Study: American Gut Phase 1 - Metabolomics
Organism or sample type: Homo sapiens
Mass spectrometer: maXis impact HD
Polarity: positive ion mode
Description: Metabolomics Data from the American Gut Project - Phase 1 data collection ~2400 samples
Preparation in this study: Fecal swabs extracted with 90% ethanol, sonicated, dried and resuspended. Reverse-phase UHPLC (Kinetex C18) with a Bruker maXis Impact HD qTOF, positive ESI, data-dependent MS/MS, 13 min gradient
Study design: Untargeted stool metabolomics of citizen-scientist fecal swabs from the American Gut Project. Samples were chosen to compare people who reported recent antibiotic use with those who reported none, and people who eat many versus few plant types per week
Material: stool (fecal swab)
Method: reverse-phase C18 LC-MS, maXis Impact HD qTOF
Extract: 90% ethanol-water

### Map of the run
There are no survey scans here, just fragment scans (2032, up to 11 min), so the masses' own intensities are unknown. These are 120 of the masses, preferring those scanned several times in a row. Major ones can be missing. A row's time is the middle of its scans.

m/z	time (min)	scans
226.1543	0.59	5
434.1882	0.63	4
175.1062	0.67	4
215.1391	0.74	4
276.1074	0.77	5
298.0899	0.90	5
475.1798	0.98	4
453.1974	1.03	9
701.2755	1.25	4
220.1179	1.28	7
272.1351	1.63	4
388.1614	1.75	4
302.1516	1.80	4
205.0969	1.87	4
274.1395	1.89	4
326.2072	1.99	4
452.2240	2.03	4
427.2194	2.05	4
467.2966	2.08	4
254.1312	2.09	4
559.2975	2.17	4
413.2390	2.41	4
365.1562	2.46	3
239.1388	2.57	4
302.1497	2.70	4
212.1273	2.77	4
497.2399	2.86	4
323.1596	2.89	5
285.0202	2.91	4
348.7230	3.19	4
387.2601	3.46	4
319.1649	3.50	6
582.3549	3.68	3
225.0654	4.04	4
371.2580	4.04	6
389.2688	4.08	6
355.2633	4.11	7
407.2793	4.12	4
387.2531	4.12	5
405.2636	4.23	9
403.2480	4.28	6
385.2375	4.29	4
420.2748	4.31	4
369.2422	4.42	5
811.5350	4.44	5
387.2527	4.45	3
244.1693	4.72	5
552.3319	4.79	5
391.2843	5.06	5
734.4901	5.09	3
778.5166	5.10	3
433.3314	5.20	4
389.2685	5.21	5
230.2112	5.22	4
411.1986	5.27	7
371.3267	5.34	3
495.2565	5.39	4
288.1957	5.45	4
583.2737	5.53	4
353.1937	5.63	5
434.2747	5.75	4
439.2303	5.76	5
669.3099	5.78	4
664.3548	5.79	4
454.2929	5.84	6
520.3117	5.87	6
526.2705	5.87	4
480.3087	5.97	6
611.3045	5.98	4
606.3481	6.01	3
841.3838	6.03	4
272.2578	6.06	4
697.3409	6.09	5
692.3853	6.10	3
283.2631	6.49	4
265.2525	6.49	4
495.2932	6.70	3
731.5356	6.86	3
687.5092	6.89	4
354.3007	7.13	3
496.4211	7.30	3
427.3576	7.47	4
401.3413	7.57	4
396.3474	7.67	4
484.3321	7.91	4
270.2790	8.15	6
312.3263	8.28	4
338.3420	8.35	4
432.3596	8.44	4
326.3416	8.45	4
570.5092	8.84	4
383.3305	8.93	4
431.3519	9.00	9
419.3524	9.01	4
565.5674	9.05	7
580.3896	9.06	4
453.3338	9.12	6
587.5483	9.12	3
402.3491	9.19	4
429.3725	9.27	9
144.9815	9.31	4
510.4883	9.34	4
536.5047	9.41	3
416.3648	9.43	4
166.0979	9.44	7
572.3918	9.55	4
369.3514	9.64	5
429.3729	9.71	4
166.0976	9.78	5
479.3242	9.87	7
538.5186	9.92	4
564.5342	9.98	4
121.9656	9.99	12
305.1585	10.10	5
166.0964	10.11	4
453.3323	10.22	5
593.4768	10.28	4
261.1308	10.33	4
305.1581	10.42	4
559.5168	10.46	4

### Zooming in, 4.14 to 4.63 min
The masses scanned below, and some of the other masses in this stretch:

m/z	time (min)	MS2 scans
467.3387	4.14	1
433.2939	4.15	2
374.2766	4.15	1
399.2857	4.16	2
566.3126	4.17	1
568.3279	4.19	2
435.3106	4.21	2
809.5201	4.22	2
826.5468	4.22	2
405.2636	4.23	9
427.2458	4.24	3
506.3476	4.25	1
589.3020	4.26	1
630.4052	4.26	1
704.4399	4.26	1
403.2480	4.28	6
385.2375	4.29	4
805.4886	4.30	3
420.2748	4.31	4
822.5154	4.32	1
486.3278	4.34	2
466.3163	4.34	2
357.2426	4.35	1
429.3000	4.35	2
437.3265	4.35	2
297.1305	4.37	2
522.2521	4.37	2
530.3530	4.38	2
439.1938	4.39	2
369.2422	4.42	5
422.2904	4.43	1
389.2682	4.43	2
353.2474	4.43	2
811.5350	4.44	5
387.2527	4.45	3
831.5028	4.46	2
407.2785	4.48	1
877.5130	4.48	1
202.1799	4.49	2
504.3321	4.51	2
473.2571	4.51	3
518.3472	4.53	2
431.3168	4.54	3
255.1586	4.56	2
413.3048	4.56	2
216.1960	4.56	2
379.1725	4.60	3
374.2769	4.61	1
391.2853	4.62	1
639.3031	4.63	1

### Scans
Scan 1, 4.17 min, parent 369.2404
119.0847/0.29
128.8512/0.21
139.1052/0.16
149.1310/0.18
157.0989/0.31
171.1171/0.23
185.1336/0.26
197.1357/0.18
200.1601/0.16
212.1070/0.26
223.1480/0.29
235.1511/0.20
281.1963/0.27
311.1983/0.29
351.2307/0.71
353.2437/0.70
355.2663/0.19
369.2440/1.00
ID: Low-mass fragments fit 119.0847 C9H11+. Formula: undetermined. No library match.

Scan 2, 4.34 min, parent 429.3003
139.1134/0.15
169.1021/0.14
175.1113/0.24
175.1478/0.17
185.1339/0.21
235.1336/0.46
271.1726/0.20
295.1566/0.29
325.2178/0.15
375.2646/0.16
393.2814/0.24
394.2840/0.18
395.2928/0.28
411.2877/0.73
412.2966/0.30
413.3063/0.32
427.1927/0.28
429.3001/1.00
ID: The ion is C27H41O4+.

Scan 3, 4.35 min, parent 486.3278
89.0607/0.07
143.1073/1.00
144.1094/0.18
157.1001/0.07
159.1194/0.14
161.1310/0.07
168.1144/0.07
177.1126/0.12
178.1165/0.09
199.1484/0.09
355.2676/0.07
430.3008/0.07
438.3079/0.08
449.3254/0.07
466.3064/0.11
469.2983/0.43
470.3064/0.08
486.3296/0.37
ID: The ion is C22H48NO10+. This scan alone may not settle the call.

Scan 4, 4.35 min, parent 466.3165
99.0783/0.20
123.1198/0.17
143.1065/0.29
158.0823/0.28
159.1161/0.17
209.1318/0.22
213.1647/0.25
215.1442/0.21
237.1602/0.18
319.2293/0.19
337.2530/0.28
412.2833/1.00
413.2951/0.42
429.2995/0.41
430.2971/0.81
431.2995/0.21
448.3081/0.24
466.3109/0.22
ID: The ion is C26H44NO6+.

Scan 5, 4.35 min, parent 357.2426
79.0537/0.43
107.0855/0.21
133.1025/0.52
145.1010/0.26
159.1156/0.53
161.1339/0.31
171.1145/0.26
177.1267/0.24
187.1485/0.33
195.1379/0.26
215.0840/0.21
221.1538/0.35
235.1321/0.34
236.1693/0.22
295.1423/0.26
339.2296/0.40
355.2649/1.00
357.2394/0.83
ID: The ion is C23H33O3+.

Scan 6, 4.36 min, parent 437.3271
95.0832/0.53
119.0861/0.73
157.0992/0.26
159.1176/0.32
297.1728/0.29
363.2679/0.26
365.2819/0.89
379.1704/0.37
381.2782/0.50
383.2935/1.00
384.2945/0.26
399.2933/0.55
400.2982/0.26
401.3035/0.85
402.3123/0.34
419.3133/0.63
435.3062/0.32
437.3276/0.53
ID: Mass differences fit 2 H2O to 401.3035, 3 H2O to 383.2935. Tentative formulas, best first: C26H45O5+ 0.89. The first would be C26H44O5 as [M+H]+. If C26H45O5+: assigned ions: 419.3133 C26H43O4+, 401.3035 C26H41O3+, 383.2935 C26H39O2+, 365.2819 C26H37O+, 119.0861 C9H11+. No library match.

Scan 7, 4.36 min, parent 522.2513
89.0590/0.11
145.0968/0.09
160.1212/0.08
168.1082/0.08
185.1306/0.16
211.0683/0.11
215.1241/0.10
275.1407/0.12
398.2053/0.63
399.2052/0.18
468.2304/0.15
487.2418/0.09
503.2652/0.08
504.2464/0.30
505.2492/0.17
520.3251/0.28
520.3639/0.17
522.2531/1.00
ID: Low-mass fragments fit 145.0968 C6H13N2O2+, 89.0590 C4H9O2+. Formula: undetermined. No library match.

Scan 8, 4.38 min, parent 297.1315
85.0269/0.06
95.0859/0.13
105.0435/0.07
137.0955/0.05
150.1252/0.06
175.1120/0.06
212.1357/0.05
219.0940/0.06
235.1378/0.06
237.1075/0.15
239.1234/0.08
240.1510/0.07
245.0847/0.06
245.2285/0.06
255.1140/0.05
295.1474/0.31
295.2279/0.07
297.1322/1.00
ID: Low-mass fragments fit 137.0955 C9H13O+, 95.0859 C7H11+. Formula: undetermined. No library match.

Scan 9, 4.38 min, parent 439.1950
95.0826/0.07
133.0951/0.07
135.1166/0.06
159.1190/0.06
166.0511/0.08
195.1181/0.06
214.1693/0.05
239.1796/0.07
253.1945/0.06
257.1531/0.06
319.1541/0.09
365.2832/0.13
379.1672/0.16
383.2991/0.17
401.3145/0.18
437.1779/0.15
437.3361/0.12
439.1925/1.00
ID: Ion formula probably C20H32NaO9+. This scan alone may not settle the call.

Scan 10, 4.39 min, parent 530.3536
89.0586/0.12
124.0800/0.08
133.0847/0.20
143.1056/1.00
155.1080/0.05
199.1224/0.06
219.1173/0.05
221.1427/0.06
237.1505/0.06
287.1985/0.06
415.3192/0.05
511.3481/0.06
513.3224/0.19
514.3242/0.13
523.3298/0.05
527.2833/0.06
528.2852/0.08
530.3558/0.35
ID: Ion formula probably C24H52NO11+.
Annotated peaks:
  530.3558 = C24H52NO11+ precursor
  287.1985 = C19H27O2+
  143.1056 = C8H15O2+
  133.0847 = C6H13O3+
  89.0586 = C4H9O2+

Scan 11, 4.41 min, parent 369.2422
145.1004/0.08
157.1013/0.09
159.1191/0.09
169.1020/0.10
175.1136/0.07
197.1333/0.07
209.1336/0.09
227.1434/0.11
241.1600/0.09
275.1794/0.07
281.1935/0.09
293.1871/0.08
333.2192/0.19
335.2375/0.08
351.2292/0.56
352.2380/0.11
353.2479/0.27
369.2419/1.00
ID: The ion is C24H33O3+.

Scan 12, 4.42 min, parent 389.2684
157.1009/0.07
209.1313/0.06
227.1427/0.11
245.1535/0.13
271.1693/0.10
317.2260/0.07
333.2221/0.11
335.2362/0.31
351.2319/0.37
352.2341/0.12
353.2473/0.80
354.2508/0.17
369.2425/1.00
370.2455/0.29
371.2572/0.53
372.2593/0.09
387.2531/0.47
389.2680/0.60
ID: The ion is C24H37O4+. May be an in-source fragment.

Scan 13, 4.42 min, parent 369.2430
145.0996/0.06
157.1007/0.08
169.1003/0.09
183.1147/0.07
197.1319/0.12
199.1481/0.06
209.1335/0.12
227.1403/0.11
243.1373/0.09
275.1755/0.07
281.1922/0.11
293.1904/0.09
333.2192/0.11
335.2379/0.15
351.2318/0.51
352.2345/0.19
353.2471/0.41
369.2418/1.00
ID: The ion is C24H33O3+. This scan alone may not settle the call.

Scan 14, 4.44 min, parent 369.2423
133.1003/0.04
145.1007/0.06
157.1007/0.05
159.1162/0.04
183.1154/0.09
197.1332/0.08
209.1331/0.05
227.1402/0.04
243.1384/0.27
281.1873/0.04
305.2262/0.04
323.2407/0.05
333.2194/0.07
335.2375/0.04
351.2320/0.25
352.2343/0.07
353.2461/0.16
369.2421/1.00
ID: The ion is C24H33O3+. This scan alone may not settle the call.

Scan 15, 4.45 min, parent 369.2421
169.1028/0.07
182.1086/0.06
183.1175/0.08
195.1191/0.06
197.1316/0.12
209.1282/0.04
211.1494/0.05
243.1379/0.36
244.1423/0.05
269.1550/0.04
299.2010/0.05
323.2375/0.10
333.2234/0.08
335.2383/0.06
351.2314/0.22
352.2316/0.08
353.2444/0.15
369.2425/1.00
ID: The ion is C24H33O3+. This scan alone may not settle the call.

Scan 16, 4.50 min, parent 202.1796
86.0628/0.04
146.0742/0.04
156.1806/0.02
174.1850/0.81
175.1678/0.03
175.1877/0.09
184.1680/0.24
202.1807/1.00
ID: Likely formula C11H23NO2 ([M+H]+, ion C11H24NO2+). This scan alone may not settle the call.
Annotated peaks:
  202.1807 = C11H24NO2+ precursor
  174.1850 = C10H24NO+ loss of CO

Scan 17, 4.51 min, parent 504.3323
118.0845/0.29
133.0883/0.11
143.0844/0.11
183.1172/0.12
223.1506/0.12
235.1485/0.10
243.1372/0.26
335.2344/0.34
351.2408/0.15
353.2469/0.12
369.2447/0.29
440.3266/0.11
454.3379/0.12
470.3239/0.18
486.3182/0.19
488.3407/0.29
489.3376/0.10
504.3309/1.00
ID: Ion formula probably C29H46NO6+. This scan alone may not settle the call.

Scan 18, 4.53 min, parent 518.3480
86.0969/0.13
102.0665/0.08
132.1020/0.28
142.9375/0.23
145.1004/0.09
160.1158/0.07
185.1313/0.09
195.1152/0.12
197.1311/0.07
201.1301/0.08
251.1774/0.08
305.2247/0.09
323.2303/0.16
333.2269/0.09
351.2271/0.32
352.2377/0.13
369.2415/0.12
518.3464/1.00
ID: Ion formula probably C30H48NO6+.

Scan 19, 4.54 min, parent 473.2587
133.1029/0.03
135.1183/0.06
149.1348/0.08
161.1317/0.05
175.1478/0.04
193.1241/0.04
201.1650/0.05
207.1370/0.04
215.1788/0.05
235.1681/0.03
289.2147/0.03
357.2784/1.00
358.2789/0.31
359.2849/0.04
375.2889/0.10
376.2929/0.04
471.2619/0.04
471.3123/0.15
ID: Ion formula probably C24H41O7S+. This scan alone may not settle the call. Much of the strong signal is not assigned to this ion.

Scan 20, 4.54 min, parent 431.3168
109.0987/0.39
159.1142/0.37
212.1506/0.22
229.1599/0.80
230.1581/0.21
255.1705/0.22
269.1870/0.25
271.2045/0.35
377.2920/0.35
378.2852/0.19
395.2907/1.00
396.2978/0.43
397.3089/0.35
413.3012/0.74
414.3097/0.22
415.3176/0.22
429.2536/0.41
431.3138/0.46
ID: Formula: undetermined. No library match.

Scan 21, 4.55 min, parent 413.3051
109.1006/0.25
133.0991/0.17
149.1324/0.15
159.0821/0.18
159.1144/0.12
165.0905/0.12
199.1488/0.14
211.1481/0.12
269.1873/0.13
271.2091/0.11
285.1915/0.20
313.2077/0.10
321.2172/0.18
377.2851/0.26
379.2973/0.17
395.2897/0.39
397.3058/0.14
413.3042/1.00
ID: Likely formula C27H40O3 ([M+H]+, ion C27H41O3+).

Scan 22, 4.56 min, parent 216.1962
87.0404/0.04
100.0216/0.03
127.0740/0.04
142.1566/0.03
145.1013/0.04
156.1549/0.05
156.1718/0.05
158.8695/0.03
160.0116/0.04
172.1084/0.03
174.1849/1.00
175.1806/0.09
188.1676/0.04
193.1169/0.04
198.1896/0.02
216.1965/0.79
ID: Likely formula C12H25NO2 ([M+H]+, ion C12H26NO2+). This scan alone may not settle the call.
Annotated peaks:
  216.1965 = C12H26NO2+ precursor
  174.1849 = C10H24NO+ loss of C2H2O

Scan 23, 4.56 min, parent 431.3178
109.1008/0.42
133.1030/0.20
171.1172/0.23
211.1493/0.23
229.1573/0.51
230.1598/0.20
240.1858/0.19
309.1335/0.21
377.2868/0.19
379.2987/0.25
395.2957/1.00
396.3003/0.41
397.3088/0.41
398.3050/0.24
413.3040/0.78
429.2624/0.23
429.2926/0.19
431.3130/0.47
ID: Mass differences fit 2 H2O to 395.2957. Low-mass fragments fit 109.1008 C8H13+. Formula: undetermined. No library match.

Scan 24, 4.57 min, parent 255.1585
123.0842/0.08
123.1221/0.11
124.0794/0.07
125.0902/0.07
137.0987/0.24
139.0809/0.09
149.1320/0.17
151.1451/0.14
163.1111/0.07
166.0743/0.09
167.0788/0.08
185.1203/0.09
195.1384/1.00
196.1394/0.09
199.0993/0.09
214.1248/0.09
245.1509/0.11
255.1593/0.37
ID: Ion formula probably C14H23O4+. This scan alone may not settle the call.

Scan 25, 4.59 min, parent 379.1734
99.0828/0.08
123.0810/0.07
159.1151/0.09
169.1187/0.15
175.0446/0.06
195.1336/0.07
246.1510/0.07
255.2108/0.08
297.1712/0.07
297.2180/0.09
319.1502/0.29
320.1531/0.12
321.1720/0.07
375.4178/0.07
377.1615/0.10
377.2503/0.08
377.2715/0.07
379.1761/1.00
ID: Mass differences fit C2H4O2 to 319.1502. Formula: undetermined. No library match.

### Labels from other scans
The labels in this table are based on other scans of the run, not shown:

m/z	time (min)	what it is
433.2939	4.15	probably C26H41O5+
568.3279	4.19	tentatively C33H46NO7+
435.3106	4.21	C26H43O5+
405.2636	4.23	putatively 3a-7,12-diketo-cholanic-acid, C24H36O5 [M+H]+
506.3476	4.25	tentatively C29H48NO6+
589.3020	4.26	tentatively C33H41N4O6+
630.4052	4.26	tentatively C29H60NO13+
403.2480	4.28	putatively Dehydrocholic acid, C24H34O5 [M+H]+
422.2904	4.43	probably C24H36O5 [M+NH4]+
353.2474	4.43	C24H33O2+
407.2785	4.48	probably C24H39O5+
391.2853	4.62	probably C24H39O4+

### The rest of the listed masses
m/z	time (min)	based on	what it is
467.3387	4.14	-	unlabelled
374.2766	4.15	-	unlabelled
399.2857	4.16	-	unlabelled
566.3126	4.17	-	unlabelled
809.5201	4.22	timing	probably [2M+H]+ of the molecule that gives 405.2636 (putatively 3a-7,12-diketo-cholanic-acid)
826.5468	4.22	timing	probably [2M+NH4]+ of the molecule that gives 405.2636 (putatively 3a-7,12-diketo-cholanic-acid)
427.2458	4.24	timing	probably [M+Na]+ of the molecule that gives 405.2636 (putatively 3a-7,12-diketo-cholanic-acid)
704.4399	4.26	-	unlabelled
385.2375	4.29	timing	probably [M+H-H2O]+ of the molecule that gives 403.2480 (putatively Dehydrocholic acid)
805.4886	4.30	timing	probably [2M+H]+ of the molecule that gives 403.2480 (putatively Dehydrocholic acid)
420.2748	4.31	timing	probably [M+NH4]+ of the molecule that gives 403.2480 (putatively Dehydrocholic acid)
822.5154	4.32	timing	probably [2M+NH4]+ of the molecule that gives 403.2480 (putatively Dehydrocholic acid)
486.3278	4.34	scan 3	probably C22H48NO10+
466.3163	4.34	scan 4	probably C26H44NO6+
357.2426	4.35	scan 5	probably C23H33O3+
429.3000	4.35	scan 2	probably C27H41O4+
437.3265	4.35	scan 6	unlabelled
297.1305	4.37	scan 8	unlabelled
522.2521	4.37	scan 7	unlabelled
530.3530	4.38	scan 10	tentatively C24H52NO11+
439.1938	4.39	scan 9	tentatively C20H32NaO9+
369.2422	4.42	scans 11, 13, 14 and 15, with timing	probably [M+H-2H2O]+ of the molecule that gives 422.2904 (C24H36O5)
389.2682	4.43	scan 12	probably C24H37O4+
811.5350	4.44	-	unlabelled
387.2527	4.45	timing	probably [M+H-H2O]+ of the molecule that gives 422.2904 (C24H36O5)
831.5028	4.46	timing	probably [2M+Na]+ of the molecule that gives 422.2904 (C24H36O5)
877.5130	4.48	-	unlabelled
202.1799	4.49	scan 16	probably C11H23NO2 [M+H]+
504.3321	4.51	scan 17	tentatively C29H46NO6+
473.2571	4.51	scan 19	tentatively C24H41O7S+ (the spectrum may be mixed)
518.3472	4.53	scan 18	tentatively C30H48NO6+
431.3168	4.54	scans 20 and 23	unlabelled
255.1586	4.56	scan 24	tentatively C14H23O4+
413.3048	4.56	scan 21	probably C27H40O3 [M+H]+
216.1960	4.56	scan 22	probably C12H25NO2 [M+H]+
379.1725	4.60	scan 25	unlabelled
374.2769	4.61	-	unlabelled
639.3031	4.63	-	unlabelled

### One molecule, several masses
- At 4.23 min, 4 masses probably come from one molecule, putatively 3a-7,12-diketo-cholanic-acid (C24H36O5): 405.2636 [M+H]+, 427.2458 [M+Na]+, 809.5201 [2M+H]+ and 826.5468 [2M+NH4]+.
- At 4.28 min, 5 masses probably come from one molecule, putatively Dehydrocholic acid (C24H34O5): 403.2480 [M+H]+, 420.2748 [M+NH4]+, 385.2375 [M+H-H2O]+, 805.4886 [2M+H]+ and 822.5154 [2M+NH4]+.
- At 4.43 min, 4 masses probably come from one molecule, C24H36O5: 422.2904 [M+NH4]+, 387.2527 [M+H-H2O]+, 369.2422 [M+H-2H2O]+ and 831.5028 [2M+Na]+.